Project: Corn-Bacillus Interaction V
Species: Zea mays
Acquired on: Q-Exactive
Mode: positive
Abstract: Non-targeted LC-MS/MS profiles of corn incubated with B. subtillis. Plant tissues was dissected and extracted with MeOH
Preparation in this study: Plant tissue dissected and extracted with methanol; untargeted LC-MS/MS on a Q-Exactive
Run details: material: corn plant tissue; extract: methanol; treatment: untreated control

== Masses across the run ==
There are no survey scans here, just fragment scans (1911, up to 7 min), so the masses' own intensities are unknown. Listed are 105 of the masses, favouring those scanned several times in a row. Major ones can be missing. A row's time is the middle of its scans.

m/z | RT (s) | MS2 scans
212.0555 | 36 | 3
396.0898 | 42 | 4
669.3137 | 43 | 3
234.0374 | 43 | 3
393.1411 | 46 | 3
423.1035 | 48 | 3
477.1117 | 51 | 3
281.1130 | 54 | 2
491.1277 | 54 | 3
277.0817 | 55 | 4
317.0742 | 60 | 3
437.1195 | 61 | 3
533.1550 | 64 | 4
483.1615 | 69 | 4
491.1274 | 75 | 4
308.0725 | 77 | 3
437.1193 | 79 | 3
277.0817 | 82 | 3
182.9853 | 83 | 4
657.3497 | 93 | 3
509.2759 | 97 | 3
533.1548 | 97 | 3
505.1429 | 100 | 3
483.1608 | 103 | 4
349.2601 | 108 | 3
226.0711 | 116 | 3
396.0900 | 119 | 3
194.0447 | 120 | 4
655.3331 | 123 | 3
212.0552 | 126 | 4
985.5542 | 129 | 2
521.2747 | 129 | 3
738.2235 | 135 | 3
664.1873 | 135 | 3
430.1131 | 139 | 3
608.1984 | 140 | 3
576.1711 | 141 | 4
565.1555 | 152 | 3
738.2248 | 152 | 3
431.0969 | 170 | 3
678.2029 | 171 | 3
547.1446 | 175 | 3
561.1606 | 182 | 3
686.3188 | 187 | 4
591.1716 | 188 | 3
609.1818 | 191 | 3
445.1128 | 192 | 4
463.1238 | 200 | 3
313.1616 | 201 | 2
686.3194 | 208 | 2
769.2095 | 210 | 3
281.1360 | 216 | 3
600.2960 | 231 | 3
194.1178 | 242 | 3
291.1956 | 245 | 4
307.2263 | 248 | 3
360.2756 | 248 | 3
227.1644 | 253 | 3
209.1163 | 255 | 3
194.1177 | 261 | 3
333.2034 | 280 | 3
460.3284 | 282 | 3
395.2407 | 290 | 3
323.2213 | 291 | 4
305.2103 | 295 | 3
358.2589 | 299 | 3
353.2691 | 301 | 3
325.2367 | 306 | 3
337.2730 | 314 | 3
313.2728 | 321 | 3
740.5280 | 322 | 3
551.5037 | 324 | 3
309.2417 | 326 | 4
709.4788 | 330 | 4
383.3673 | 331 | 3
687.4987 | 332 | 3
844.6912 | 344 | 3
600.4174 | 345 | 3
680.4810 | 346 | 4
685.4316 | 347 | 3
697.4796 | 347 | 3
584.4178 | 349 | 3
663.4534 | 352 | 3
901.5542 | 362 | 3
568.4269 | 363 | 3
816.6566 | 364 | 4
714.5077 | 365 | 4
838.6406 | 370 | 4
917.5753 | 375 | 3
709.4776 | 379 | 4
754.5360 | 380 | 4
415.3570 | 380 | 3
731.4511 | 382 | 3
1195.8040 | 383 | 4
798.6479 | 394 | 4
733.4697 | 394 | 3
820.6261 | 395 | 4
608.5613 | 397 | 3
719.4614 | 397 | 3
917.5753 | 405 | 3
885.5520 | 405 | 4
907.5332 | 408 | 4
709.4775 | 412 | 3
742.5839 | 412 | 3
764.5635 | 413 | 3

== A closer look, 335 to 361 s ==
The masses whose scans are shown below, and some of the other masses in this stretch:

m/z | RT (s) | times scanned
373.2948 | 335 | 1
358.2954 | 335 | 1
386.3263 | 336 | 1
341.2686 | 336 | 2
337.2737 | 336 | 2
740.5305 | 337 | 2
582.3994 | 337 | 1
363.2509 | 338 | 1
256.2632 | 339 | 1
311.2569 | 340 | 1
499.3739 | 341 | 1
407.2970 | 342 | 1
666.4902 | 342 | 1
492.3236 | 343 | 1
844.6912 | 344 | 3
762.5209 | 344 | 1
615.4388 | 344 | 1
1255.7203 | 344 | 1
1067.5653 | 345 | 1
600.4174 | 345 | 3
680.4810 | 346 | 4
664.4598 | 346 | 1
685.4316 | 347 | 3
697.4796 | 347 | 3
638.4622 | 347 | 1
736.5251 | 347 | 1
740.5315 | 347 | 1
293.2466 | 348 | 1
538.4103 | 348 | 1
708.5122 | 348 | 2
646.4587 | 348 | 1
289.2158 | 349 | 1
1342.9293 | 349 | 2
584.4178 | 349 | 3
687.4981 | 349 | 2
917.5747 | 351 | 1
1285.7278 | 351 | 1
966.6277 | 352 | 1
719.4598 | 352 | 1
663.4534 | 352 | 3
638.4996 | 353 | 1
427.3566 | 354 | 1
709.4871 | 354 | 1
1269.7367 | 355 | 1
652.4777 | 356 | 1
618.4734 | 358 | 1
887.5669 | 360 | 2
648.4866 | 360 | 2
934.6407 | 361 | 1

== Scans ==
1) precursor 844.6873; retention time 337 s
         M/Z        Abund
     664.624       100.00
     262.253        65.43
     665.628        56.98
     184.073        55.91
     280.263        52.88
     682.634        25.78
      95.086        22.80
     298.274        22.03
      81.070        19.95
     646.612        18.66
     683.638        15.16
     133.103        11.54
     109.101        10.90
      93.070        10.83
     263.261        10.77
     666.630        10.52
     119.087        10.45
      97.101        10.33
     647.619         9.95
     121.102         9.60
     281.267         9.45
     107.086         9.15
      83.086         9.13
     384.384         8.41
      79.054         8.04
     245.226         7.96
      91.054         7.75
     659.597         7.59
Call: Precursor loses C6H10O5 to 682.634, C6H12O6 to 664.624. By mass alone: 121.102 C9H13+, 109.101 C8H13+, 107.086 C8H11+, 97.101 C7H13+, 95.086 C7H11+, 93.070 C7H9+, 91.054 C7H7+, 81.070 C6H9+, 79.054 C6H7+.

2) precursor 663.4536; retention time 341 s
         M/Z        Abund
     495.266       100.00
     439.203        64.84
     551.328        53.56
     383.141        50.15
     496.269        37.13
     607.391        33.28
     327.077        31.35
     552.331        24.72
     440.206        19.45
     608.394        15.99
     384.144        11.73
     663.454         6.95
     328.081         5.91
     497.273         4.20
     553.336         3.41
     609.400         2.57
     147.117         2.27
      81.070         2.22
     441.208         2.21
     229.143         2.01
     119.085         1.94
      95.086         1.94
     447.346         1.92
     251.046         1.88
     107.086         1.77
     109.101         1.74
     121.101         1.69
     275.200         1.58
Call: C42H63O4P, seen as [M+H]+. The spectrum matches Tris(2,4-di-tert-butylphenyl)phosphate, CC(C)(C)c1ccc(OP(=O)(Oc2ccc(C(C)(C)C)cc2C(C)(C)C)Oc2ccc(C(C)(C)C)cc2C(C)(C)C)c(C(C)(C)C)c1 (MSI level 2).
Peak formulas, by exact mass:
- 327.077: C18H16O4P+
- 383.141: C22H24O4P+
- 439.203: C26H32O4P+
- 495.266: C30H40O4P+
- 551.328: C34H48O4P+
- 607.391: C38H56O4P+ loss of C4H8
- 663.454: precursor

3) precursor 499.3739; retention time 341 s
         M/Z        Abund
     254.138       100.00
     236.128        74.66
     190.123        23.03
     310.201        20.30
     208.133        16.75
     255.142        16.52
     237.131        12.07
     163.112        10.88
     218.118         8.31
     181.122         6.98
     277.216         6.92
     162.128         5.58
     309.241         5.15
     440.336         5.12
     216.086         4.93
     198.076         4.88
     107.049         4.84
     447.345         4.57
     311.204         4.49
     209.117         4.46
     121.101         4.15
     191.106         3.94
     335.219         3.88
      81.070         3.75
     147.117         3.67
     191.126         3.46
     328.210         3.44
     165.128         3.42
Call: Ion formula probably C27H51N2O6+. Another ion of the same compound would help confirm this.
Peak formulas, by exact mass:
- 107.049: C7H7O+
- 121.101: C9H13+
- 162.128: C11H16N+
- 163.112: C11H15O+
- 181.122: C11H17O2+
- 190.123: C12H16NO+
- 198.076: C9H12NO4+
- 208.133: C12H18NO2+
- 209.117: C12H17O3+
- 216.086: C9H14NO5+
- 218.118: C13H16NO2+
- 236.128: C13H18NO3+
- 254.138: C13H20NO4+
- 277.216: C18H29O2+
- 309.241: C19H33O3+
- 310.201: C17H28NO4+
- 440.336: C25H46NO5+ loss of C2H5NO

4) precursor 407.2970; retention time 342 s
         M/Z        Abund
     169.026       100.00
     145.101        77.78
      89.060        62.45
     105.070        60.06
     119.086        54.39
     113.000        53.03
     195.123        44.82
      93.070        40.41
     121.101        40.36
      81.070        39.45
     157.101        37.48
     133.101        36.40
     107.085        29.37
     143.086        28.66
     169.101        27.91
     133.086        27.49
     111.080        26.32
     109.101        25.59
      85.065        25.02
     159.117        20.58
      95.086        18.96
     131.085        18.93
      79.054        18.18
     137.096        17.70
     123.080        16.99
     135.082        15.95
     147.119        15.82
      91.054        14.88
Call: By mass alone: 169.101 C13H13+, 159.117 C12H15+, 157.101 C12H13+, 145.101 C11H13+, 143.086 C11H11+, 137.096 C9H13O+, 133.101 C10H13+, 133.086 C6H13O3+, 131.085 C10H11+, 121.101 C9H13+, 119.086 C9H11+, 109.101 C8H13+, 107.085 C8H11+, 105.070 C8H9+, 95.086 C7H11+, 93.070 C7H9+, 91.054 C7H7+, 89.060 C4H9O2+, 85.065 C5H9O+, 81.070 C6H9+, 79.054 C6H7+.

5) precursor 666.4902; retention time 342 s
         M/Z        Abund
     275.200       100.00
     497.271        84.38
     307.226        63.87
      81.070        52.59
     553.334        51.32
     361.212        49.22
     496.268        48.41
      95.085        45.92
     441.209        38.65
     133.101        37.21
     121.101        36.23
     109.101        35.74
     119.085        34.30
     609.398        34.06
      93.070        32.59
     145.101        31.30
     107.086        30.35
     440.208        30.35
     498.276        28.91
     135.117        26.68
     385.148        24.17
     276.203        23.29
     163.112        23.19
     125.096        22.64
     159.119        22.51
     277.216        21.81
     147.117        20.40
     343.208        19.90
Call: By mass alone: 147.117 C11H15+, 145.101 C11H13+, 135.117 C10H15+, 133.101 C10H13+, 125.096 C8H13O+, 121.101 C9H13+, 119.085 C9H11+, 109.101 C8H13+, 107.086 C8H11+, 95.085 C7H11+, 93.070 C7H9+, 81.070 C6H9+.

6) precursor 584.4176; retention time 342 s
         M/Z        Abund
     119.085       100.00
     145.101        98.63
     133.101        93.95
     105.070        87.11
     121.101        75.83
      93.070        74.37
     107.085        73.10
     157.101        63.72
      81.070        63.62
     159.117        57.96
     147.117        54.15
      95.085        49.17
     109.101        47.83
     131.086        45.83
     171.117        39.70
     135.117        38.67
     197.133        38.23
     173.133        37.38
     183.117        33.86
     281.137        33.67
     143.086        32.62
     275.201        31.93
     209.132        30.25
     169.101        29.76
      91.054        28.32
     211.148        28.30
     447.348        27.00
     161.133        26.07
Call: Ion formula probably C32H58NO8+. Another ion of the same compound would help confirm this.
Peak formulas, by exact mass:
- 81.070: C6H9+
- 91.054: C7H7+
- 93.070: C7H9+
- 95.085: C7H11+
- 105.070: C8H9+
- 107.085: C8H11+
- 109.101: C8H13+
- 119.085: C9H11+
- 121.101: C9H13+
- 131.086: C10H11+
- 133.101: C10H13+
- 135.117: C10H15+
- 143.086: C11H11+
- 145.101: C11H13+
- 147.117: C11H15+
- 157.101: C12H13+
- 159.117: C12H15+
- 161.133: C12H17+
- 169.101: C13H13+
- 171.117: C13H15+
- 173.133: C13H17+
- 183.117: C14H15+
- 197.133: C15H17+
- 209.132: C16H17+
- 211.148: C16H19+
- 275.201: C18H27O2+
- 281.137: C15H21O5+
- 447.348: C28H47O4+

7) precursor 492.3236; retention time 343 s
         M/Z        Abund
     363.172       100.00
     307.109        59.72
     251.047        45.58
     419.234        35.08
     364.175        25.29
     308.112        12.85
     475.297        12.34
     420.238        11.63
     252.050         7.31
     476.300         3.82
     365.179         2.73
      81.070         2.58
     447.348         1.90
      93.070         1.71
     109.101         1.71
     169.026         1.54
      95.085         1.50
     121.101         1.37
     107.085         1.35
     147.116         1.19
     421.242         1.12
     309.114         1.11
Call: [M+NH4]+ of C28H43O4P; best candidate, uncertain: bis(2,4-ditert-butylphenyl) hydrogen phosphate, CC(C)(C)c1ccc(OP(=O)(O)Oc2ccc(C(C)(C)C)cc2C(C)(C)C)c(C(C)(C)C)c1. Likely class: Organic phosphoric acids and derivatives.
Candidates for C28H43O4P [M+NH4]+, with the chance of each:
- 64% bis(2,4-ditert-butylphenyl) hydrogen phosphate, CC(C)(C)c1ccc(OP(=O)(O)Oc2ccc(C(C)(C)C)cc2C(C)(C)C)c(C(C)(C)C)c1
- 4% bis(2,6-ditert-butylphenyl) hydrogen phosphate, CC(C)(C)c1cccc(C(C)(C)C)c1OP(=O)(O)Oc1c(C(C)(C)C)cccc1C(C)(C)C
- 3% bis(3,5-ditert-butylphenyl) hydrogen phosphate, CC(C)(C)c1cc(OP(=O)(O)Oc2cc(C(C)(C)C)cc(C(C)(C)C)c2)cc(C(C)(C)C)c1
- 29% not listed
Peak formulas, by exact mass:
- 251.047: C12H12O4P+
- 307.109: C16H20O4P+
- 363.172: C20H28O4P+
- 419.234: C24H36O4P+ loss of C4H11N
- 475.297: C28H44O4P+ loss of NH3

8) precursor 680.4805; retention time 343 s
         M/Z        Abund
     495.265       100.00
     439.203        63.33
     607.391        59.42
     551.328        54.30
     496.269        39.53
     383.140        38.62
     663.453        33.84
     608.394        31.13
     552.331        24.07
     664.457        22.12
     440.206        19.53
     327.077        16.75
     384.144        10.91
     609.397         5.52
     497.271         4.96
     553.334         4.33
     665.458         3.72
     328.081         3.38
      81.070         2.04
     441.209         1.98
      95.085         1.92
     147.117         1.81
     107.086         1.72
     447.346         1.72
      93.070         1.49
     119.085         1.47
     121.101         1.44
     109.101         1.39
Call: Likely Tris(2,4-di-tert-butylphenyl)phosphate, CC(C)(C)c1ccc(OP(=O)(Oc2ccc(C(C)(C)C)cc2C(C)(C)C)Oc2ccc(C(C)(C)C)cc2C(C)(C)C)c(C(C)(C)C)c1 (C42H63O4P, [M+NH4]+). Likely class: Organic phosphoric acids and derivatives.
Candidates for C42H63O4P [M+NH4]+, with the chance of each:
- 85% Tris(2,4-di-tert-butylphenyl)phosphate, CC(C)(C)c1ccc(OP(=O)(Oc2ccc(C(C)(C)C)cc2C(C)(C)C)Oc2ccc(C(C)(C)C)cc2C(C)(C)C)c(C(C)(C)C)c1
- 15% not listed
Peak formulas, by exact mass:
- 327.077: C18H16O4P+
- 383.140: C22H24O4P+
- 439.203: C26H32O4P+
- 495.265: C30H40O4P+
- 551.328: C34H48O4P+
- 607.391: C38H56O4P+ loss of C4H11N
- 663.453: C42H64O4P+ loss of NH3

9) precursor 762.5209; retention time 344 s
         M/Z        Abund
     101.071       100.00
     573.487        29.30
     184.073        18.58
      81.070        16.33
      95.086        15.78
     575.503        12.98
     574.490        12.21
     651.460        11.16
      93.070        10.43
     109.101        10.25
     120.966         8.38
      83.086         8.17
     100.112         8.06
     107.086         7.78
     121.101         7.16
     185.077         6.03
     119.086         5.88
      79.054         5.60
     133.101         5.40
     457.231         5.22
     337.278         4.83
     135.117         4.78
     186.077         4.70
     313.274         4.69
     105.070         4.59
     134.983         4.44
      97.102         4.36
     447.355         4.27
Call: By mass alone: 133.101 C10H13+, 121.101 C9H13+, 119.086 C9H11+, 109.101 C8H13+, 107.086 C8H11+, 101.071 C4H9N2O+, 100.112 C6H14N+, 95.086 C7H11+, 93.070 C7H9+, 83.086 C6H11+, 81.070 C6H9+, 79.054 C6H7+.

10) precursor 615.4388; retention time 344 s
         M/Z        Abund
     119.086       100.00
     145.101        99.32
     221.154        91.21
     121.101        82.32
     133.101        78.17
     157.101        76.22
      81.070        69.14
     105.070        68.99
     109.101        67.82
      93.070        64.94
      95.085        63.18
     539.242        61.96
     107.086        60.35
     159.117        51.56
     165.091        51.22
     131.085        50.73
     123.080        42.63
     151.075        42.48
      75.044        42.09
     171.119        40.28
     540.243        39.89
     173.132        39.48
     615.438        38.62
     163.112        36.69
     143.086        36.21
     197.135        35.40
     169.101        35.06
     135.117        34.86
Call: Ion formula probably C41H59O4+. This scan alone may not settle the call.
Peak formulas, by exact mass:
- 75.044: C3H7O2+
- 81.070: C6H9+
- 93.070: C7H9+
- 95.085: C7H11+
- 105.070: C8H9+
- 107.086: C8H11+
- 109.101: C8H13+
- 119.086: C9H11+
- 121.101: C9H13+
- 123.080: C8H11O+
- 131.085: C10H11+
- 133.101: C10H13+
- 135.117: C10H15+
- 143.086: C11H11+
- 145.101: C11H13+
- 151.075: C9H11O2+
- 157.101: C12H13+
- 159.117: C12H15+
- 163.112: C11H15O+
- 165.091: C10H13O2+
- 169.101: C13H13+
- 173.132: C13H17+
- 221.154: C14H21O2+
- 615.438: precursor

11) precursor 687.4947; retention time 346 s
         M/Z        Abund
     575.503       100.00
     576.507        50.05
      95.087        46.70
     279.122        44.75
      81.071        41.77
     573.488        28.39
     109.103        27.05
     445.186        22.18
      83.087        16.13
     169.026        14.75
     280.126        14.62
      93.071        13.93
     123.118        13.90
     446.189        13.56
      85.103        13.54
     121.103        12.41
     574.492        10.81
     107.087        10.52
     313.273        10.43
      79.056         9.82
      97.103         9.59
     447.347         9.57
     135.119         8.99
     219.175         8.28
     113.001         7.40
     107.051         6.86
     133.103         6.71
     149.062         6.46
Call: Ion formula probably C38H72O8P+. This scan alone may not settle the call.

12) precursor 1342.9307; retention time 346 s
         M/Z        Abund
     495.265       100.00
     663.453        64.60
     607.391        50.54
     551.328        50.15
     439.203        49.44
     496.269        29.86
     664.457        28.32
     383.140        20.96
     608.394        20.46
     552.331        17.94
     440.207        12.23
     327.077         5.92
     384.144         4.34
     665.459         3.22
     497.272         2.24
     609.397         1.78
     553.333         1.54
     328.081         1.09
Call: Appears at about the same time as scan 2, and the two masses fit one molecule, C42H63O4P, as [M+H]+ there and [2M+NH4]+ here. So this ion is probably C84H130NO8P2+.

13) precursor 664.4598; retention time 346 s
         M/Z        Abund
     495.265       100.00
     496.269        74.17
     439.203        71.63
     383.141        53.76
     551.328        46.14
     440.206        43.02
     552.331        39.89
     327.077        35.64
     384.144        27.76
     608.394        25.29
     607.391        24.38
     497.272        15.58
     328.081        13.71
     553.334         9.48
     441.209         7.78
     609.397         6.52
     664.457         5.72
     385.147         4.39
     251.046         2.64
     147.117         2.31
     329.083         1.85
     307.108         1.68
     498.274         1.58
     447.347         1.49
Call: Likely Tris(2,4-di-tert-butylphenyl)phosphate, CC(C)(C)c1ccc(OP(=O)(Oc2ccc(C(C)(C)C)cc2C(C)(C)C)Oc2ccc(C(C)(C)C)cc2C(C)(C)C)c(C(C)(C)C)c1 (C42H63O4P, [M+H]+). The selected precursor is its M+1 isotope peak.

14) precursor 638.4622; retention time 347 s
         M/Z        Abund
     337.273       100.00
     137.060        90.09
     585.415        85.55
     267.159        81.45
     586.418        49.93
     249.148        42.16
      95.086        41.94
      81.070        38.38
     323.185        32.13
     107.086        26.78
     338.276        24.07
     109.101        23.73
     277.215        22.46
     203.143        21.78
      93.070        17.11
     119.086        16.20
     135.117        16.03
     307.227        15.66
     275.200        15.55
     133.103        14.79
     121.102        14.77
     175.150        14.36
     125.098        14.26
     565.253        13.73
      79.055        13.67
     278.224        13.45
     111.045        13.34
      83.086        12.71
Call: Ion C36H64NO8+, likely [M+NH4]+ of C36H60O8; structure open.
Peak formulas, by exact mass:
- 79.055: C6H7+
- 81.070: C6H9+
- 83.086: C6H11+
- 93.070: C7H9+
- 95.086: C7H11+
- 107.086: C8H11+
- 109.101: C8H13+
- 119.086: C9H11+
- 135.117: C10H15+
- 137.060: C8H9O2+
- 203.143: C14H19O+
- 249.148: C15H21O3+
- 267.159: C15H23O4+
- 275.200: C18H27O2+
- 277.215: C18H29O2+
- 278.224: C18H30O2+•
- 307.227: C19H31O3+
- 323.185: C18H27O5+
- 337.273: C21H37O3+
- 585.415: C36H57O6+ loss of 2 H2O + NH3

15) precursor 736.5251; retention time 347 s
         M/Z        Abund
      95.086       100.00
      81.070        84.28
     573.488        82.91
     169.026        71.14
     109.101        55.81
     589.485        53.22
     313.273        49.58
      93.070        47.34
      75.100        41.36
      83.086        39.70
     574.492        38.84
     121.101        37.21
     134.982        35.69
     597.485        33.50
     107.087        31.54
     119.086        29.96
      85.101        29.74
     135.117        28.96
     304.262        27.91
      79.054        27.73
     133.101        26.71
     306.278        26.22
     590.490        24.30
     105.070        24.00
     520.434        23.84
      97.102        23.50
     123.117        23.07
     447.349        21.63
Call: By mass alone: 135.117 C10H15+, 133.101 C10H13+, 123.117 C9H15+, 121.101 C9H13+, 119.086 C9H11+, 109.101 C8H13+, 105.070 C8H9+, 95.086 C7H11+, 93.070 C7H9+, 85.101 C6H13+, 83.086 C6H11+, 81.070 C6H9+, 79.054 C6H7+. Formula candidates: C40H76NNaO7P+, score 0.30.

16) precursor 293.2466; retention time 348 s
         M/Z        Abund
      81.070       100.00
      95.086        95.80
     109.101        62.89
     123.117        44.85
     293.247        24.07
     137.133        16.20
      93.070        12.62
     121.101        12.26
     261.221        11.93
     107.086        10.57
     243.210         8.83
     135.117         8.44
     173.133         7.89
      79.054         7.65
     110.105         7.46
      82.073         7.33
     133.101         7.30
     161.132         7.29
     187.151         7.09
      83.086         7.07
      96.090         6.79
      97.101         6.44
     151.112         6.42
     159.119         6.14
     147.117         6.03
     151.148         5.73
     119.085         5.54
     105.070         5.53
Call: A weak lead: FA 18:3 methyl ester, C19H32O2, [M+H]+.
Peak formulas, by exact mass:
- 79.054: C6H7+
- 81.070: C6H9+
- 83.086: C6H11+
- 93.070: C7H9+
- 95.086: C7H11+
- 97.101: C7H13+
- 105.070: C8H9+
- 107.086: C8H11+
- 109.101: C8H13+
- 119.085: C9H11+
- 121.101: C9H13+
- 123.117: C9H15+
- 133.101: C10H13+
- 135.117: C10H15+
- 137.133: C10H17+
- 147.117: C11H15+
- 151.112: C10H15O+
- 151.148: C11H19+
- 161.132: C12H17+
- 243.210: C18H27+
- 261.221: C18H29O+ loss of CH4O
- 293.247: precursor

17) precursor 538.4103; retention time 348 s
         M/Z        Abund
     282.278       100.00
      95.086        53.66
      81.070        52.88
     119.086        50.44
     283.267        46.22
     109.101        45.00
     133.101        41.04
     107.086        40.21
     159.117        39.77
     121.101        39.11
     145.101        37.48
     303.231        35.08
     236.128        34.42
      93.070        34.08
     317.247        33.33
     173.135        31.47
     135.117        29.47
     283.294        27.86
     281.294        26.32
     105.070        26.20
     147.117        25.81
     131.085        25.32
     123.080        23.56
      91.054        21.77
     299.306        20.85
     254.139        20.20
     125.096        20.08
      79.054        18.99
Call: The ion is C31H56NO6+. This scan alone may not settle the call.
Peak formulas, by exact mass:
- 79.054: C6H7+
- 81.070: C6H9+
- 91.054: C7H7+
- 93.070: C7H9+
- 95.086: C7H11+
- 105.070: C8H9+
- 107.086: C8H11+
- 109.101: C8H13+
- 119.086: C9H11+
- 121.101: C9H13+
- 123.080: C8H11O+
- 125.096: C8H13O+
- 131.085: C10H11+
- 133.101: C10H13+
- 135.117: C10H15+
- 145.101: C11H13+
- 147.117: C11H15+
- 159.117: C12H15+
- 236.128: C13H18NO3+
- 254.139: C13H20NO4+
- 282.278: C18H36NO+
- 303.231: C20H31O2+
- 317.247: C21H33O2+

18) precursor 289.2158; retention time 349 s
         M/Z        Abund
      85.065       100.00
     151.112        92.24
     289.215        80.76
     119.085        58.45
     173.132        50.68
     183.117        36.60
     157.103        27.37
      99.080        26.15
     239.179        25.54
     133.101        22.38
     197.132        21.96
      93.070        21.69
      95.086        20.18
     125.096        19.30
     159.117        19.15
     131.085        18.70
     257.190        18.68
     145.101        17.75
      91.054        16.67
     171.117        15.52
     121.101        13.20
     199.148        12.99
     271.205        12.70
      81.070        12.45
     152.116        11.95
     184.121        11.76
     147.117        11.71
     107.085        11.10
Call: The ion is C19H29O2+.
Peak formulas, by exact mass:
- 81.070: C6H9+
- 85.065: C5H9O+
- 91.054: C7H7+
- 93.070: C7H9+
- 95.086: C7H11+
- 99.080: C6H11O+
- 107.085: C8H11+
- 119.085: C9H11+
- 121.101: C9H13+
- 125.096: C8H13O+
- 131.085: C10H11+
- 133.101: C10H13+
- 145.101: C11H13+
- 147.117: C11H15+
- 151.112: C10H15O+
- 159.117: C12H15+
- 171.117: C13H15+
- 173.132: C13H17+
- 199.148: C15H19+ loss of C4H10O2
- 239.179: C18H23+
- 257.190: C18H25O+ loss of CH4O
- 271.205: C19H27O+ loss of H2O
- 289.215: precursor

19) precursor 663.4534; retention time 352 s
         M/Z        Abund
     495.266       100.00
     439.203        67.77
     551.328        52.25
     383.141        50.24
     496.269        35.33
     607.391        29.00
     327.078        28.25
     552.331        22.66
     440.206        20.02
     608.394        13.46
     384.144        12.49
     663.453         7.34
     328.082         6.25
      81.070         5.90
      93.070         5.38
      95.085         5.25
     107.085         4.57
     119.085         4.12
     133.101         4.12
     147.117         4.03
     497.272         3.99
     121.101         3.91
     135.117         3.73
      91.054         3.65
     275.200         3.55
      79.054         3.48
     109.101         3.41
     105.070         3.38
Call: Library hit: Tris(2,4-di-tert-butylphenyl)phosphate; C42H63O4P; [M+H]+; CC(C)(C)c1ccc(OP(=O)(Oc2ccc(C(C)(C)C)cc2C(C)(C)C)Oc2ccc(C(C)(C)C)cc2C(C)(C)C)c(C(C)(C)C)c1. (Organic acids and derivatives / Organic phosphoric acids and derivatives).
Peak formulas, by exact mass:
- 327.078: C18H16O4P+
- 383.141: C22H24O4P+
- 439.203: C26H32O4P+
- 495.266: C30H40O4P+
- 551.328: C34H48O4P+
- 607.391: C38H56O4P+ loss of C4H8
- 663.453: precursor

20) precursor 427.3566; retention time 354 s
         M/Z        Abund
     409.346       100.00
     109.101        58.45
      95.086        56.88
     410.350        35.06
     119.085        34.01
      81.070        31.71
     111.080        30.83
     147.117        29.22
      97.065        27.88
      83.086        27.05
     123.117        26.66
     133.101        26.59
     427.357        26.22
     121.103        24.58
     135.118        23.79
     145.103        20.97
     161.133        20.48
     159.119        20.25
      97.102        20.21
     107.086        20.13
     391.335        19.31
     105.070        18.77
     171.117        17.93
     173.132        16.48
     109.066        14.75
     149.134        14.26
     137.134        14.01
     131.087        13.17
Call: The ion is C29H47O2+.
Peak formulas, by exact mass:
- 81.070: C6H9+
- 83.086: C6H11+
- 95.086: C7H11+
- 97.065: C6H9O+
- 105.070: C8H9+
- 107.086: C8H11+
- 109.101: C8H13+
- 111.080: C7H11O+
- 119.085: C9H11+
- 123.117: C9H15+
- 133.101: C10H13+
- 147.117: C11H15+
- 161.133: C12H17+
- 171.117: C13H15+
- 173.132: C13H17+
- 391.335: C29H43+ loss of 2 H2O
- 409.346: C29H45O+ loss of H2O
- 427.357: precursor

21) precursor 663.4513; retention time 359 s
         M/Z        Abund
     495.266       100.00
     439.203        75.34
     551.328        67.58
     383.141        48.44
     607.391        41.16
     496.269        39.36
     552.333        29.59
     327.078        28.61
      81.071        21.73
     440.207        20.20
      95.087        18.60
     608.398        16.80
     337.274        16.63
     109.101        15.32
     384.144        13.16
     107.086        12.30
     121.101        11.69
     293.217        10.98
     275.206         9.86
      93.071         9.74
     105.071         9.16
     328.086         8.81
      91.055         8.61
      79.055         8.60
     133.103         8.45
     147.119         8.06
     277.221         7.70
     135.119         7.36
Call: C42H63O4P, [M+H]+: Tris(2,4-di-tert-butylphenyl)phosphate or an isomer (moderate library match). CC(C)(C)c1ccc(OP(=O)(Oc2ccc(C(C)(C)C)cc2C(C)(C)C)Oc2ccc(C(C)(C)C)cc2C(C)(C)C)c(C(C)(C)C)c1. Belongs to Organic acids and derivatives > Organic phosphoric acids and derivatives.
Peak formulas, by exact mass:
- 327.078: C18H16O4P+
- 383.141: C22H24O4P+
- 439.203: C26H32O4P+
- 495.266: C30H40O4P+
- 551.328: C34H48O4P+
- 607.391: C38H56O4P+ loss of C4H8
- 608.398: C38H57O4P+•

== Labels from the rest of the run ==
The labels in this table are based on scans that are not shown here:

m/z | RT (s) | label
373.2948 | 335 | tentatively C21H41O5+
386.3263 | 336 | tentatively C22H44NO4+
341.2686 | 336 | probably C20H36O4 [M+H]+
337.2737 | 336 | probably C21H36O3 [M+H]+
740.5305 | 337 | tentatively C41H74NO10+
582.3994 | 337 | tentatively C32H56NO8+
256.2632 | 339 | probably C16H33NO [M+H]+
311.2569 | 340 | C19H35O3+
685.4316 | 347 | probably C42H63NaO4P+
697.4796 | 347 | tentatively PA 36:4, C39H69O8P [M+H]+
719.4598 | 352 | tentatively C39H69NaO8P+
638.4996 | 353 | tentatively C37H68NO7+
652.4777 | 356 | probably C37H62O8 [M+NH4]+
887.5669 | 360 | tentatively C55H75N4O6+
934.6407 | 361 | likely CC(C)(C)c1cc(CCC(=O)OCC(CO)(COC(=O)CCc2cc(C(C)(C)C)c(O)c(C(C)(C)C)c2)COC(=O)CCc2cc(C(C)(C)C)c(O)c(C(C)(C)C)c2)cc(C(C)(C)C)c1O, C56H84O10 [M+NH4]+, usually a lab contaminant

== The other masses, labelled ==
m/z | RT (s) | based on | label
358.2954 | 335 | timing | probably [M+NH4]+ of the molecule that gives 341.2686 (C20H36O4)
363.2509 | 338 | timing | probably [M+Na]+ of the molecule that gives 341.2686 (C20H36O4)
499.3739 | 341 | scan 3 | tentatively C27H51N2O6+
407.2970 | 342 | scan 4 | unassigned
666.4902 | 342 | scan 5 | unassigned
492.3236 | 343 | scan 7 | tentatively bis(2,4-ditert-butylphenyl) hydrogen phosphate, C28H43O4P [M+NH4]+, usually a lab contaminant
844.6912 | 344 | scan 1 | unassigned
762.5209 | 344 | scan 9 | unassigned
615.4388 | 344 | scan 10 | tentatively C41H59O4+
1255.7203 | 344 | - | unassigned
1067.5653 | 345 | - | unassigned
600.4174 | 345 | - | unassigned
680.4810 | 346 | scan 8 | likely Tris(2,4-di-tert-butylphenyl)phosphate, C42H63O4P [M+NH4]+, usually a lab contaminant
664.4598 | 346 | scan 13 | perhaps an isotope peak of C42H64O4P+
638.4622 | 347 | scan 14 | probably C36H60O8 [M+NH4]+
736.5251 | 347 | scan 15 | unassigned
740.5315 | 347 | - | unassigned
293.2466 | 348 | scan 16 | tentatively FA 18:3 methyl ester, C19H32O2 [M+H]+
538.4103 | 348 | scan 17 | probably C31H56NO6+
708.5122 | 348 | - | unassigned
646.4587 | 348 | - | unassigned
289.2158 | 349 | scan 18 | C19H29O2+
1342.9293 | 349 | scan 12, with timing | probably [2M+NH4]+ of the molecule that gives 663.4534 (putatively Tris(2,4-di-tert-butylphenyl)phosphate), usually a lab contaminant
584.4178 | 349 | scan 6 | tentatively C32H58NO8+
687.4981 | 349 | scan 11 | tentatively C38H72O8P+
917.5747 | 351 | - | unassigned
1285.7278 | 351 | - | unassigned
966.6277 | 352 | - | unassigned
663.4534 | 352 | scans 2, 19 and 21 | putatively Tris(2,4-di-tert-butylphenyl)phosphate, C42H63O4P [M+H]+, usually a lab contaminant
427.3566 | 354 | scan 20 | C29H47O2+
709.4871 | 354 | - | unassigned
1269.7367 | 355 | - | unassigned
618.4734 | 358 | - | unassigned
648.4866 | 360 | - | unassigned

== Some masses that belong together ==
- At 336 s, 3 masses probably come from one molecule, C20H36O4: 341.2686 [M+H]+, 363.2509 [M+Na]+ and 358.2954 [M+NH4]+.
- At 352 s, 2 masses probably come from one molecule, putatively Tris(2,4-di-tert-butylphenyl)phosphate (C42H63O4P), usually a lab contaminant: 663.4534 [M+H]+ and 1342.9293 [2M+NH4]+.